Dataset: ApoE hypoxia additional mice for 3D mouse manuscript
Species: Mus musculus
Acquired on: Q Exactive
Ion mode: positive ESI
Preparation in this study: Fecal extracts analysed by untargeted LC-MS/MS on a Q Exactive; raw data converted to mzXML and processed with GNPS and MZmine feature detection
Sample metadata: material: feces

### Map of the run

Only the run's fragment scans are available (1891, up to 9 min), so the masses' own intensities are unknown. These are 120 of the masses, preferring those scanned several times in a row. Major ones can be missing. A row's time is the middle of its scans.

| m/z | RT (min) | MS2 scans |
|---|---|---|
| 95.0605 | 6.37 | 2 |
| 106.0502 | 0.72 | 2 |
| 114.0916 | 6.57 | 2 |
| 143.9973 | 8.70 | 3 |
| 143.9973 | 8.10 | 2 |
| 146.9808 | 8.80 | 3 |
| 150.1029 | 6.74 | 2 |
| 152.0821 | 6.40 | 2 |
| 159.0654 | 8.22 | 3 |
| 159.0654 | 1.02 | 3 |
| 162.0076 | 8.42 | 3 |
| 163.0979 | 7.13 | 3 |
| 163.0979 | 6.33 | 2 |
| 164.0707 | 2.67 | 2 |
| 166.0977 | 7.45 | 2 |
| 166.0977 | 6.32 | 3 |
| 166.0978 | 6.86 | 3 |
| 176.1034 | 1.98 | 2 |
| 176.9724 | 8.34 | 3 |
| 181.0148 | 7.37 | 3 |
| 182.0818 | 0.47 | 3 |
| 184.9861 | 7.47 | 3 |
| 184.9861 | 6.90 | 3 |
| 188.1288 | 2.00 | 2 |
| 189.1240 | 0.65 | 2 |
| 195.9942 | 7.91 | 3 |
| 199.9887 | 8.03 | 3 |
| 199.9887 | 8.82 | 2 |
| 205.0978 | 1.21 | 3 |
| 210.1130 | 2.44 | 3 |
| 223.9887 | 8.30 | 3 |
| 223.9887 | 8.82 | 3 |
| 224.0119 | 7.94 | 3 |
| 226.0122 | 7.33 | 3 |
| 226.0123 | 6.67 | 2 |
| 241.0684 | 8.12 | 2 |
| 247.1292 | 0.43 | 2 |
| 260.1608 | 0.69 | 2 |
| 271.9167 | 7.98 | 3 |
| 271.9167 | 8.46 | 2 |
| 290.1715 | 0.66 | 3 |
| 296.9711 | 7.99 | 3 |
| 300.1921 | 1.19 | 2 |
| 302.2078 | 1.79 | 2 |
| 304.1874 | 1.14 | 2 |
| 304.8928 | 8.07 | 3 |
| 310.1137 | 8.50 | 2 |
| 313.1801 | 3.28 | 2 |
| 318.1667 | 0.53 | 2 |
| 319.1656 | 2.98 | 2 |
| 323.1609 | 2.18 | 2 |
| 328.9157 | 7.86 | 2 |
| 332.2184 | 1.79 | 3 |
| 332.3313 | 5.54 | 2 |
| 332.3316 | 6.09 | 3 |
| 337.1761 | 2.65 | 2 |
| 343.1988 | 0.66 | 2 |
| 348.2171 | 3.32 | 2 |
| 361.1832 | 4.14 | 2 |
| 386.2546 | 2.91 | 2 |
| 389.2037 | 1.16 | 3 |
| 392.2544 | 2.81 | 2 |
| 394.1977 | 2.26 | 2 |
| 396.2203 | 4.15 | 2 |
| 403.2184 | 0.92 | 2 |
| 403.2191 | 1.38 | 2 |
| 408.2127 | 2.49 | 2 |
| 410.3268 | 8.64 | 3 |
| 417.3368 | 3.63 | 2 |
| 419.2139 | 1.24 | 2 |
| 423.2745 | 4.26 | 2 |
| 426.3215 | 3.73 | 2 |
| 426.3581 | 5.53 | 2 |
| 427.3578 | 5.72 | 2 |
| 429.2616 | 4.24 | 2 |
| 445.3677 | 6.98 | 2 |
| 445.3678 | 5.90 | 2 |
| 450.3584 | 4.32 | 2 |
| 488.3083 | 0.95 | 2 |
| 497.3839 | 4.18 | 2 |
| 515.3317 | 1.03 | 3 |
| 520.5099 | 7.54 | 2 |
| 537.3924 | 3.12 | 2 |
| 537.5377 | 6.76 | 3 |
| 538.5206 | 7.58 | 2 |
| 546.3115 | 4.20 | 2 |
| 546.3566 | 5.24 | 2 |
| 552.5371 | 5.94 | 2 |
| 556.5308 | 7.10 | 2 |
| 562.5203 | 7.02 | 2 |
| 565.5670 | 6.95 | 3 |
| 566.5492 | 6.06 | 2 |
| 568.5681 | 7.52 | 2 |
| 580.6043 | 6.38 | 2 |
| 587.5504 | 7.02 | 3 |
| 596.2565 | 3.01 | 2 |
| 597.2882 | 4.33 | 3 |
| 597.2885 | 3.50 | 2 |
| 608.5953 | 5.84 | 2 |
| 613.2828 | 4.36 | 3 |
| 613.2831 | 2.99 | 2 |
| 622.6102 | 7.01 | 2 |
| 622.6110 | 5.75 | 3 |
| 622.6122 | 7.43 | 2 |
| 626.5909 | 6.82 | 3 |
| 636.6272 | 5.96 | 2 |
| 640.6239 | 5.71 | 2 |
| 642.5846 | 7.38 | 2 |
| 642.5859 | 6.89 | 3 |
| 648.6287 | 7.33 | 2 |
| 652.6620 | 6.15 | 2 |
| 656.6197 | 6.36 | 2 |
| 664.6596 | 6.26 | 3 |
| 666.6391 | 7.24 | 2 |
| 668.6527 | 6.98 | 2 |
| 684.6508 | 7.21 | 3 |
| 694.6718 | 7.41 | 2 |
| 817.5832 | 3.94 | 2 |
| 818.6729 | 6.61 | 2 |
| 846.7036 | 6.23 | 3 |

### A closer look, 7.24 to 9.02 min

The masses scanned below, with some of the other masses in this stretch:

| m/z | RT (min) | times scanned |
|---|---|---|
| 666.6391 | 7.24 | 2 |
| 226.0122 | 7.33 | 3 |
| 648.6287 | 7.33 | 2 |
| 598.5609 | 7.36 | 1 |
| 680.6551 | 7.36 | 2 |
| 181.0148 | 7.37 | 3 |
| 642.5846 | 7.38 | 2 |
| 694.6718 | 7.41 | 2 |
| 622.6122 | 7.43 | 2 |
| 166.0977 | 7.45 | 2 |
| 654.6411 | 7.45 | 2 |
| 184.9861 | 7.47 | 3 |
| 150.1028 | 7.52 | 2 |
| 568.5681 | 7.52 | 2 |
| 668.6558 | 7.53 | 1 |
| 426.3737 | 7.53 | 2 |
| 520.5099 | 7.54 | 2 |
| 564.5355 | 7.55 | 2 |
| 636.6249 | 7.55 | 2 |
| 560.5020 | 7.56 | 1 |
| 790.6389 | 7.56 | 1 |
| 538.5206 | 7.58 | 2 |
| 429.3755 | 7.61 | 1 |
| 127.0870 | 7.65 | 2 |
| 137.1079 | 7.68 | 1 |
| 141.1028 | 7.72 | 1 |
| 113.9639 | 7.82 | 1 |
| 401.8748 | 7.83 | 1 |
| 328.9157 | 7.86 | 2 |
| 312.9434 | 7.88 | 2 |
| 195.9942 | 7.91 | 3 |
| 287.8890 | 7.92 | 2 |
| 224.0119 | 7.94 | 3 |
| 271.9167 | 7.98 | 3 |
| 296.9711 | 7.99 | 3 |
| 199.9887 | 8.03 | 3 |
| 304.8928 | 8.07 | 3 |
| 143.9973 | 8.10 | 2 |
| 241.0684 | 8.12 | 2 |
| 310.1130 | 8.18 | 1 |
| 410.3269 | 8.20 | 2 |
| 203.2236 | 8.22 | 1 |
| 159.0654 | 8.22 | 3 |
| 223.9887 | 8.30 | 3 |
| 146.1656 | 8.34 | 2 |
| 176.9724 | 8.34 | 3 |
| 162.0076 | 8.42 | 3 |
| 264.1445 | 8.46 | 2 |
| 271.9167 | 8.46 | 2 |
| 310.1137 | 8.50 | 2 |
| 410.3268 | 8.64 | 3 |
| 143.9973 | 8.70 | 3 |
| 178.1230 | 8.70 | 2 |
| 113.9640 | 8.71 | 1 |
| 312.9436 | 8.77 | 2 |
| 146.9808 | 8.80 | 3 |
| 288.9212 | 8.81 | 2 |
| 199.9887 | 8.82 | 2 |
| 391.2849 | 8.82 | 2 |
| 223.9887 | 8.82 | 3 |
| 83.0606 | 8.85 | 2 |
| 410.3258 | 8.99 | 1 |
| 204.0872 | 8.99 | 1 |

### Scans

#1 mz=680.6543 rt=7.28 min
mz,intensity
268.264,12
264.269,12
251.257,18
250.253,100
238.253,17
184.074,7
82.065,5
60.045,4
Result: Tentative composition C43H86NO4+. (p = 0.80).
Peaks: 268.264 C17H34NO+ | 264.269 C18H34N+ | 250.253 C17H32N+ | 238.253 C16H32N+ | 82.065 C5H8N+ | 60.045 C2H6NO+

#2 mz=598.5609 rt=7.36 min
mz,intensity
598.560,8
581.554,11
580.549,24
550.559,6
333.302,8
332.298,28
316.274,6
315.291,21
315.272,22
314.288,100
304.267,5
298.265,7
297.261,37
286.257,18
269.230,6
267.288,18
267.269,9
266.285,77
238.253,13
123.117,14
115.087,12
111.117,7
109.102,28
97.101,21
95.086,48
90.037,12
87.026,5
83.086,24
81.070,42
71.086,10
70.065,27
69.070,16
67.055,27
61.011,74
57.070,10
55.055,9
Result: Tentative composition C37H76NO2S+. (p = 0.62).
Peaks: 598.560 C37H76NO2S+ (precursor) | 580.549 C37H74NOS+ (H2O lost) | 550.559 C36H72NO2+ (CH4S lost) | 332.298 C19H42NOS+ | 315.272 C19H39OS+ | 314.288 C19H40NS+ | 304.267 C17H38NOS+ | 297.261 C19H37S+ | 286.257 C17H36NS+ | 269.230 C17H33S+ | 267.269 C18H35O+ | 266.285 C18H36N+ | 238.253 C16H32N+ | 123.117 C9H15+ | 111.117 C8H15+ | 109.102 C8H13+ | 97.101 C7H13+ | 95.086 C7H11+ | 90.037 C3H8NS+ | 87.026 C4H7S+ | 83.086 C6H11+ | 81.070 C6H9+ | 71.086 C5H11+ | 70.065 C4H8N+ | 69.070 C5H9+ | 67.055 C5H7+ | 61.011 C2H5S+ | 57.070 C4H9+ | 55.055 C4H7+

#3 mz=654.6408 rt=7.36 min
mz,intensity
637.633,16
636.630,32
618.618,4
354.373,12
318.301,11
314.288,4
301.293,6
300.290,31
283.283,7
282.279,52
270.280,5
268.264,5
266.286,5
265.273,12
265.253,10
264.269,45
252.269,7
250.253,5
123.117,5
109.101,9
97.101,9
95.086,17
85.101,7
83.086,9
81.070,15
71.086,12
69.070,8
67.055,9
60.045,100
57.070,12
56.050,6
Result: A weak lead: Cer 41:0;O3, C41H83NO4, [M+H]+. (p = 0.58).
Peaks: 636.630 C41H82NO3+ (H2O lost) | 618.618 C41H80NO2+ (2 H2O lost) | 354.373 C23H48NO+ | 318.301 C18H40NO3+ | 300.290 C18H38NO2+ | 282.279 C18H36NO+ | 270.280 C17H36NO+ | 268.264 C17H34NO+ | 265.253 C18H33O+ | 264.269 C18H34N+ | 252.269 C17H34N+ | 250.253 C17H32N+ | 123.117 C9H15+ | 109.101 C8H13+ | 97.101 C7H13+ | 95.086 C7H11+ | 85.101 C6H13+ | 83.086 C6H11+ | 81.070 C6H9+ | 71.086 C5H11+ | 69.070 C5H9+ | 67.055 C5H7+ | 60.045 C2H6NO+ | 57.070 C4H9+ | 56.050 C3H6N+

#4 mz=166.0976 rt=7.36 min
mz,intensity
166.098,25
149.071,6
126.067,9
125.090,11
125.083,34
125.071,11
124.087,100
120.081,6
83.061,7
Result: Likely formula C8H11N3O ([M+H]+, ion C8H12N3O+). (p = 0.88).
Peaks: 166.098 C8H12N3O+ (precursor) | 149.071 C8H9N2O+ (NH3 lost) | 126.067 C5H8N3O+ (C3H4 lost) | 125.071 C6H9N2O+ (C2H3N lost) | 124.087 C6H10N3+ (C2H2O lost) | 83.061 C4H7N2+ (C4H5NO lost)
Chance of each structure for C8H11N3O [M+H]+: N-(2,5-dimethylpyrimidin-4-yl)acetamide, CC(=O)Nc1nc(C)ncc1C (in silico) (0.09) | CC(=O)Nc1cnc(C)nc1C (in silico) (0.04) | CC(=O)Nc1nc(C)cnc1C (in silico) (0.04) | none of these (0.83)

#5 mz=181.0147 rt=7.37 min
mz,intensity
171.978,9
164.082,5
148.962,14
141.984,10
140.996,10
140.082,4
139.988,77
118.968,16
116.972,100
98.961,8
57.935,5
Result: Reads as inorganic or metal-containing ion. (p = 0.80)

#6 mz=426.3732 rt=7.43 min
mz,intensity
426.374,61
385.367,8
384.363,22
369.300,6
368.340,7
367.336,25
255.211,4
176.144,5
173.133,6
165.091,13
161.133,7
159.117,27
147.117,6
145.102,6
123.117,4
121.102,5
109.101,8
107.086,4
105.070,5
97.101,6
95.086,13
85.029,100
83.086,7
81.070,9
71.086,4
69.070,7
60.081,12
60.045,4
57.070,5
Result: Tentative composition C29H48NO+. This ion alone may not settle the call.

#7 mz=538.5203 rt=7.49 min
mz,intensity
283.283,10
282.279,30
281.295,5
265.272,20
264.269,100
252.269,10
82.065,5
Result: Lipid: Cer 18:1;O2/16:0 (C34H67NO3, [M+H]+). Double-bond positions are not determined.
Peaks: 282.279 C18H36NO+ | 264.269 C18H34N+ | 252.269 C17H34N+ | 82.065 C5H8N+

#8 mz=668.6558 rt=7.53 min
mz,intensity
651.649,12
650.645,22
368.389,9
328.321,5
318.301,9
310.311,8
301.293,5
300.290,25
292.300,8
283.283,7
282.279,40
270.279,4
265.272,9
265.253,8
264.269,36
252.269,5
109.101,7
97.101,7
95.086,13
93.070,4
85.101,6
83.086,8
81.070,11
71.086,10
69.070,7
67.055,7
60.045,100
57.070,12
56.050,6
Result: Probably Cer 42:0;O3, C42H85NO4, as [M+H]+. (p = 0.73).
Peaks: 650.645 C42H84NO3+ (H2O lost) | 368.389 C24H50NO+ | 328.321 C20H42NO2+ | 318.301 C18H40NO3+ | 310.311 C20H40NO+ | 300.290 C18H38NO2+ | 292.300 C20H38N+ | 282.279 C18H36NO+ | 270.279 C17H36NO+ | 265.253 C18H33O+ | 264.269 C18H34N+ | 252.269 C17H34N+ | 109.101 C8H13+ | 97.101 C7H13+ | 95.086 C7H11+ | 93.070 C7H9+ | 85.101 C6H13+ | 83.086 C6H11+ | 81.070 C6H9+ | 71.086 C5H11+ | 69.070 C5H9+ | 67.055 C5H7+ | 60.045 C2H6NO+ | 57.070 C4H9+ | 56.050 C3H6N+

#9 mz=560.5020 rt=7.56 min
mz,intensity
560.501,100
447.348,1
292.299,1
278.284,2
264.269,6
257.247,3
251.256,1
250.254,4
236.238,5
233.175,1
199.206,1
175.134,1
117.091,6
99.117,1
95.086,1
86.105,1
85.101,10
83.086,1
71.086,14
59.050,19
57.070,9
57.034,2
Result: Elutes with scan 7, and the two masses fit one molecule, C34H67NO3, as [M+H]+ there and [M+Na]+ here. So this ion is probably C34H67NNaO3+.
Peaks: 560.501 C34H67NNaO3+ (precursor) | 292.299 C18H39NNa+ | 278.284 C19H36N+ | 264.269 C18H34N+ | 257.247 C16H33O2+ | 250.254 C17H32N+ | 236.238 C16H30N+ | 199.206 C13H27O+ | 175.134 C9H19O3+ | 117.091 C6H13O2+ | 99.117 C7H15+ | 95.086 C7H11+ | 85.101 C6H13+ | 83.086 C6H11+ | 71.086 C5H11+ | 59.050 C3H7O+ | 57.070 C4H9+ | 57.034 C3H5O+

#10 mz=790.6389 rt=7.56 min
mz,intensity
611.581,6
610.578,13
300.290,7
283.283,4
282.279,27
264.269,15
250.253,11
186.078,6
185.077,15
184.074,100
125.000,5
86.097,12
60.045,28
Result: Neutral losses: C6H12O6 to 610.578. Fragments with one fitting formula: 86.097 C5H12N+, 60.045 C2H6NO+.

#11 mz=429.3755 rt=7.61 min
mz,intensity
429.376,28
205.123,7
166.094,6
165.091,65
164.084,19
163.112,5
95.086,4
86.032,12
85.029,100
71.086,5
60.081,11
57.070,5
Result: Fragments with one fitting formula: 163.112 C11H15O+, 85.029 C4H5O2+, 60.081 C3H10N+, 57.070 C4H9+.

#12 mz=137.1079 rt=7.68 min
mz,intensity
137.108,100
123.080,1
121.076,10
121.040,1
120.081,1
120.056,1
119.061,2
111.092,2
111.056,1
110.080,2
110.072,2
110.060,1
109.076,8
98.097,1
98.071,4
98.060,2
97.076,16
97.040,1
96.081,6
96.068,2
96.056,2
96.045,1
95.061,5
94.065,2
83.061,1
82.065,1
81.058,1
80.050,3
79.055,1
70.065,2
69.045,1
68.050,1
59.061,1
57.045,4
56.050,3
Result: Tentative composition C8H13N2+. (p = 0.87).
Peaks: 137.108 C8H13N2+ (precursor) | 121.076 C7H9N2+ (CH4 lost) | 120.081 C8H10N+ (NH3 lost) | 111.092 C6H11N2+ (C2H2 lost) | 109.076 C6H9N2+ (C2H4 lost) | 98.097 C6H12N+ (C2HN lost) | 97.076 C5H9N2+ (C3H4 lost) | 96.081 C6H10N+ (C2H3N lost) | 95.061 C5H7N2+ (C3H6 lost) | 94.065 C6H8N+ (C2H5N lost) | 83.061 C4H7N2+ (C4H6 lost) | 82.065 C5H8N+ (C3H5N lost) | 80.050 C5H6N+ (C3H7N lost) | 79.055 C6H7+ (C2H6N2 lost) | 70.065 C4H8N+ (C4H5N lost) | 69.045 C3H5N2+ (C5H8 lost) | 68.050 C4H6N+ (C4H7N lost) | 59.061 C2H7N2+ (C6H6 lost) | 57.045 C2H5N2+ (C6H8 lost) | 56.050 C3H6N+ (C5H7N lost)

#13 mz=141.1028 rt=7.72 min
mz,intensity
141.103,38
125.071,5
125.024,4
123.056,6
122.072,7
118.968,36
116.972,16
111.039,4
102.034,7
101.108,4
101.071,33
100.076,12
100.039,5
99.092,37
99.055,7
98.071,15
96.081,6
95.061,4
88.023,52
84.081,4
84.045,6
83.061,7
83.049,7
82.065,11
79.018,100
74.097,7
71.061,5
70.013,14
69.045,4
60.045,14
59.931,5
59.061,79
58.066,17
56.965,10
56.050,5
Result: Tentative composition C7H13N2O+.

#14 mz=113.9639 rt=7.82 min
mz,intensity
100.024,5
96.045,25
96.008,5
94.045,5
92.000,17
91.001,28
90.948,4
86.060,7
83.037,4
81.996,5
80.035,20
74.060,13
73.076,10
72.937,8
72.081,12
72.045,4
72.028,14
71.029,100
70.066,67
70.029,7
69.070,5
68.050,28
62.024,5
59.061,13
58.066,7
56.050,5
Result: Unassigned.

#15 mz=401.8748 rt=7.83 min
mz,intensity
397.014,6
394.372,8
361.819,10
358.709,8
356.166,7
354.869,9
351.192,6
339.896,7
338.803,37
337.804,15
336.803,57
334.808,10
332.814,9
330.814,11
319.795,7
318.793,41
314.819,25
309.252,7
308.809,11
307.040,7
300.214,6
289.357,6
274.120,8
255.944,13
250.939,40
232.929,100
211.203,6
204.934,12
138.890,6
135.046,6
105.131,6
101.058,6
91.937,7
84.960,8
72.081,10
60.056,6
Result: Reads as inorganic or metal-containing ion. (p = 0.65)

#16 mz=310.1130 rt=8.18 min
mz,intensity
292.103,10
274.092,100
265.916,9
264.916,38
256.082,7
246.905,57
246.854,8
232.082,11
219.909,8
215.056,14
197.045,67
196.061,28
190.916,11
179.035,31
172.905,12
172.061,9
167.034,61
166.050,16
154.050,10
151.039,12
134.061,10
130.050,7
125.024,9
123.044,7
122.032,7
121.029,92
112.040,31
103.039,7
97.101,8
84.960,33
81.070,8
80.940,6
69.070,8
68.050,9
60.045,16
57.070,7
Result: Likely N-acetylneuraminate, CC(=O)NC1C(O)CC(O)(C(=O)O)OC1C(O)C(O)CO or a close isomer (C11H19NO9, [M+H]+). (p = 0.82).
Peaks: 292.103 C11H18NO8+ (H2O lost) | 274.092 C11H16NO7+ (2 H2O lost) | 256.082 C11H14NO6+ (3 H2O lost) | 232.082 C9H14NO6+ (C2H6O3 lost) | 215.056 C9H11O6+ | 197.045 C9H9O5+ | 196.061 C9H10NO4+ | 179.035 C9H7O4+ | 172.061 C7H10NO4+ | 167.034 C8H7O4+ | 166.050 C8H8NO3+ | 154.050 C7H8NO3+ | 151.039 C8H7O3+ | 134.061 C8H8NO+ | 130.050 C5H8NO3+ | 125.024 C6H5O3+ | 123.044 C7H7O2+ | 121.029 C7H5O2+ | 112.040 C5H6NO2+ | 103.039 C4H7O3+ | 97.101 C7H13+ | 81.070 C6H9+ | 69.070 C5H9+ | 68.050 C4H6N+ | 60.045 C2H6NO+ | 57.070 C4H9+
Chance of each structure for C11H19NO9 [M+H]+: N-acetylneuraminate, CC(=O)NC1C(O)CC(O)(C(=O)O)OC1C(O)C(O)CO (0.48) | Aceneuramic acid, CC(=O)NC(C(O)CC(=O)C(=O)O)C(O)C(O)C(O)CO (0.06) | CC(=O)NC1C(O)CC(O)(C(=O)O)OC(CO)C(O)C1O (0.05) | none of these (0.41)

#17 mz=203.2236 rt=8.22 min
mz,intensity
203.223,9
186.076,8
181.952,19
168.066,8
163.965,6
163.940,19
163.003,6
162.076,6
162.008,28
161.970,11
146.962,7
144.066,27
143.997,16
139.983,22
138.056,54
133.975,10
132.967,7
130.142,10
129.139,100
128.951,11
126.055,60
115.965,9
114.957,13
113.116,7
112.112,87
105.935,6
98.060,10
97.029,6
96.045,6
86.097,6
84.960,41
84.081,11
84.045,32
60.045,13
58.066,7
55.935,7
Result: Likely Spermine, NCCCNCCCCNCCCN (C10H26N4, [M+H]+). Some main peaks are unassigned, so the spectrum may be mixed.

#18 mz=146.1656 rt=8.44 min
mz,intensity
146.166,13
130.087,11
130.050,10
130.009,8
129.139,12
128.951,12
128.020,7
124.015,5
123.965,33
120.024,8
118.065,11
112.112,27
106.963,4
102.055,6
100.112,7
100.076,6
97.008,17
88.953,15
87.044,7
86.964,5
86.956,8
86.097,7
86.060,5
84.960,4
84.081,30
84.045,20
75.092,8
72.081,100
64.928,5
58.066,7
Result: Likely spermidine, NCCCCNCCCN (C7H19N3, [M+H]+). Some main peaks are unassigned, so the spectrum may be mixed.

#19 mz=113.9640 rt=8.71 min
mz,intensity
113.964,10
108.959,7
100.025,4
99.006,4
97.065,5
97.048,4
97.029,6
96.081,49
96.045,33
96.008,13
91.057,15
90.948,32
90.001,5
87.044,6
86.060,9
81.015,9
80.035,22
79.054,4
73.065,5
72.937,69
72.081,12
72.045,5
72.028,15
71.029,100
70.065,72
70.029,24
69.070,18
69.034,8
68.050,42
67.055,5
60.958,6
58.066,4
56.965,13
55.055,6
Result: Likely iron adduct ion: FeC2H4NO+. A better scan would help confirm this. (p = 0.95)

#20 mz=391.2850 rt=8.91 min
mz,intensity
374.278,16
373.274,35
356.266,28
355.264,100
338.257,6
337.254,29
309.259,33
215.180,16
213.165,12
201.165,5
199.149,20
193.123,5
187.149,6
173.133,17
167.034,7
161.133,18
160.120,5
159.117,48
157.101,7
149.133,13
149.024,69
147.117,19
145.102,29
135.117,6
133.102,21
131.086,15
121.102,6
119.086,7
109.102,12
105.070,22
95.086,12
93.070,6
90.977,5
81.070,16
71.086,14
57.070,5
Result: Composition C24H39O4+; not identified further. (p = 1.00). Likely class: Steroids and steroid derivatives.
Peaks: 373.274 C24H37O3+ (H2O lost) | 355.264 C24H35O2+ (2 H2O lost) | 337.254 C24H33O+ (3 H2O lost) | 309.259 C23H33+ | 215.180 C16H23+ | 213.165 C16H21+ | 201.165 C15H21+ | 199.149 C15H19+ | 193.123 C12H17O2+ | 187.149 C14H19+ | 173.133 C13H17+ | 167.034 C8H7O4+ | 161.133 C12H17+ | 159.117 C12H15+ | 157.101 C12H13+ | 149.133 C11H17+ | 149.024 C8H5O3+ | 147.117 C11H15+ | 145.102 C11H13+ | 135.117 C10H15+ | 133.102 C10H13+ | 131.086 C10H11+ | 121.102 C9H13+ | 119.086 C9H11+ | 109.102 C8H13+ | 105.070 C8H9+ | 95.086 C7H11+ | 93.070 C7H9+ | 81.070 C6H9+ | 71.086 C5H11+ | 57.070 C4H9+

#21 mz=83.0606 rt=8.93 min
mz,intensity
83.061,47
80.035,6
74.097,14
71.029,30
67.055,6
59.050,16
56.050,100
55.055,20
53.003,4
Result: Likely formula C4H6N2 ([M+H]+, ion C4H7N2+). (p = 0.97).
Peaks: 83.061 C4H7N2+ (precursor) | 56.050 C3H6N+ (HCN lost)
Chance of each structure for C4H6N2 [M+H]+: Fomepizole, Cc1cn[nH]c1 (0.30) | 4-methylimidazole, Cc1cnc[nH]1 (0.06) | none of these (0.64)

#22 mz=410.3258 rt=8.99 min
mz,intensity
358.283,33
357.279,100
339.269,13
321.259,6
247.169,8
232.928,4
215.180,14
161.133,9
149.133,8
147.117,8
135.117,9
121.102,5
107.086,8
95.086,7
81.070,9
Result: Putatively Deoxycholic acid (C24H40O4, [M+NH4]+): CC(CCC(=O)O)C1CCC2C3CCC4CC(O)CCC4(C)C3CC(O)C12C Alternative with the same formula: ChenoDeoxyCholic acid (CC(CCC(=O)O)C1CCC2C3C(O)CC4CC(O)CCC4(C)C3CCC12C). (Lipids and lipid-like molecules > Steroids and steroid derivatives).
Peaks: 357.279 C24H37O2+ (2 H2O + NH3 lost) | 339.269 C24H35O+ | 321.259 C24H33+ | 215.180 C16H23+ | 161.133 C12H17+ | 149.133 C11H17+ | 147.117 C11H15+ | 135.117 C10H15+ | 121.102 C9H13+ | 107.086 C8H11+ | 95.086 C7H11+ | 81.070 C6H9+

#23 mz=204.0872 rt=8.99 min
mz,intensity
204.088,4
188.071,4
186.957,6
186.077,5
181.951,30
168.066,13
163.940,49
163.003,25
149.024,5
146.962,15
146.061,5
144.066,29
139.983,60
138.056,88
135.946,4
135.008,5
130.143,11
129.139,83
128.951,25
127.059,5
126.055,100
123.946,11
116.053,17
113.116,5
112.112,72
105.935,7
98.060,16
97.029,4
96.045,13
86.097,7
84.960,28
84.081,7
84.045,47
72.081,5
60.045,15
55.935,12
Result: Composition C8H14NO5+; not identified further. (p = 0.99).
Peaks: 204.088 C8H14NO5+ (precursor) | 186.077 C8H12NO4+ (H2O lost) | 168.066 C8H10NO3+ (2 H2O lost) | 144.066 C6H10NO3+ (C2H4O2 lost) | 138.056 C7H8NO2+ | 126.055 C6H8NO2+ (C2H6O3 lost) | 98.060 C5H8NO+ | 97.029 C5H5O2+ | 96.045 C5H6NO+ | 86.097 C5H12N+ | 84.081 C5H10N+ | 84.045 C4H6NO+ | 72.081 C4H10N+ | 60.045 C2H6NO+
Chance of each structure: N-acetylglucosamine, CC(=O)NC1C(O)OC(CO)C(O)C1O as [M+H-H2O]+ (0.26) | N-Acetyl-D-Mannosamine, CC(=O)NC(C=O)C(O)C(O)C(O)CO as [M+H-H2O]+ (0.06) | CC1=NC2C(O1)OC(CO)C(O)C2O as [M+H]+ (0.06) | none of these (0.62)

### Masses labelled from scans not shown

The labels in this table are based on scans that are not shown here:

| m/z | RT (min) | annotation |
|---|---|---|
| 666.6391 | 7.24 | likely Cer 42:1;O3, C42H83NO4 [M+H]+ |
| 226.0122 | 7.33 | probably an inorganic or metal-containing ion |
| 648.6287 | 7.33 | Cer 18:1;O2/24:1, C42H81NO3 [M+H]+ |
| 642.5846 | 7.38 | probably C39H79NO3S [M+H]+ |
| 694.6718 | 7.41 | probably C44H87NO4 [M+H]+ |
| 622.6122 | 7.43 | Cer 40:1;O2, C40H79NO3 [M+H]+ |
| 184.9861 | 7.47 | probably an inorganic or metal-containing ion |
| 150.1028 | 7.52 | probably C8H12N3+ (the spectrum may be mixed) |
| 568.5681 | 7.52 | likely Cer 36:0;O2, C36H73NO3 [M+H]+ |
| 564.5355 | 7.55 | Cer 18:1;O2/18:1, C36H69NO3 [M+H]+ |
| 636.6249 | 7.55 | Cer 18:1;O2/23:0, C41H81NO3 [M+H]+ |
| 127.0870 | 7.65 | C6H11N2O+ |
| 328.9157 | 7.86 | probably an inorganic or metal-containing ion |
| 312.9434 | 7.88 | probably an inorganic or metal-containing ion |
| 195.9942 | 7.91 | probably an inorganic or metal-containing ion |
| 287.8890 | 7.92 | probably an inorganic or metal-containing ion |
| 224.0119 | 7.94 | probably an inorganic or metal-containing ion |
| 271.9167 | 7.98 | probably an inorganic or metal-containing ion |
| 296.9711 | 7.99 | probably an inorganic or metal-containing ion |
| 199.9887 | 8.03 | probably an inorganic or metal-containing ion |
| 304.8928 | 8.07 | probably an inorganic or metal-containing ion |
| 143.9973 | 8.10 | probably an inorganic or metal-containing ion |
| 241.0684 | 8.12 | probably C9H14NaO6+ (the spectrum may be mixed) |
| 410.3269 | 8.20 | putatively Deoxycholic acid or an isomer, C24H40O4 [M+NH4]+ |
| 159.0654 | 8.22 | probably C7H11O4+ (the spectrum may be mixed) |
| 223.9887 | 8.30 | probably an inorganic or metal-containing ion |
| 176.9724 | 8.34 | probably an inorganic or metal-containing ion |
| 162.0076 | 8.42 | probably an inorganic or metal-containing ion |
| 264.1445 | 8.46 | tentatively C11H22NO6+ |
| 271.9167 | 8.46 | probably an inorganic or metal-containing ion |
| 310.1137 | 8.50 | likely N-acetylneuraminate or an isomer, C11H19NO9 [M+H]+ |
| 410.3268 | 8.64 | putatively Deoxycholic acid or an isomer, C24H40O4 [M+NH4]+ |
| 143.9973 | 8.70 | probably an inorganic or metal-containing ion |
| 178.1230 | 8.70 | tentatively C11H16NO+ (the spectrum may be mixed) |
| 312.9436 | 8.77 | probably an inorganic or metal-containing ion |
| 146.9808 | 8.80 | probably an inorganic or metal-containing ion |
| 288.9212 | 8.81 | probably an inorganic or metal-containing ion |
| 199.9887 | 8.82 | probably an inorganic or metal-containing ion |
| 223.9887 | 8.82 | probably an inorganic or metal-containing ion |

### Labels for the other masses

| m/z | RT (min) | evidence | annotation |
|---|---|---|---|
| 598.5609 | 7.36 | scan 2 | tentatively C37H76NO2S+ |
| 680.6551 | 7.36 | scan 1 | tentatively C43H86NO4+ |
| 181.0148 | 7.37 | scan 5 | probably an inorganic or metal-containing ion |
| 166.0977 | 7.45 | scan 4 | probably C8H11N3O [M+H]+ |
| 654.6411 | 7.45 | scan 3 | tentatively Cer 41:0;O3, C41H83NO4 [M+H]+ |
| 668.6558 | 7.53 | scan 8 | likely Cer 42:0;O3, C42H85NO4 [M+H]+ |
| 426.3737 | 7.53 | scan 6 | tentatively C29H48NO+ |
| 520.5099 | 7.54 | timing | probably [M+H-H2O]+ of the molecule that gives 538.5206 (Cer 18:1;O2/16:0) |
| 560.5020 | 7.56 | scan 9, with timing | probably [M+Na]+ of the molecule that gives 538.5206 (Cer 18:1;O2/16:0) |
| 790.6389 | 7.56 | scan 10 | not assigned |
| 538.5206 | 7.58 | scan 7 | Cer 18:1;O2/16:0, C34H67NO3 [M+H]+ |
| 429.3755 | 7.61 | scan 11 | not assigned |
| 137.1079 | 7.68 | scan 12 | tentatively C8H13N2+ |
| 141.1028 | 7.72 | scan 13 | tentatively C7H13N2O+ |
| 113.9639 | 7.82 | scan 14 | not assigned |
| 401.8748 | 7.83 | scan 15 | probably an inorganic or metal-containing ion |
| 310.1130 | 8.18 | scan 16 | likely N-acetylneuraminate or an isomer, C11H19NO9 [M+H]+ |
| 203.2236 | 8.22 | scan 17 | likely Spermine, C10H26N4 [M+H]+ (the spectrum may be mixed) |
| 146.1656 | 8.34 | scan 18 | likely spermidine, C7H19N3 [M+H]+ (the spectrum may be mixed) |
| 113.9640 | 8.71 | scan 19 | probably an iron adduct ion |
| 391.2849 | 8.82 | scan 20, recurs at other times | C24H39O4+ (perhaps background, or a peak's tail) |
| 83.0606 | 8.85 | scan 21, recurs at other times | probably C4H6N2 [M+H]+ (perhaps background, or a peak's tail) |
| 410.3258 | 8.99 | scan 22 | putatively Deoxycholic acid or an isomer, C24H40O4 [M+NH4]+ |
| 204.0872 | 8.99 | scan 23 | C8H14NO5+ |

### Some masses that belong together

- At 7.58 min, 3 masses probably come from one molecule, Cer 18:1;O2/16:0 (C34H67NO3): 538.5206 [M+H]+, 560.5020 [M+Na]+ and 520.5099 [M+H-H2O]+.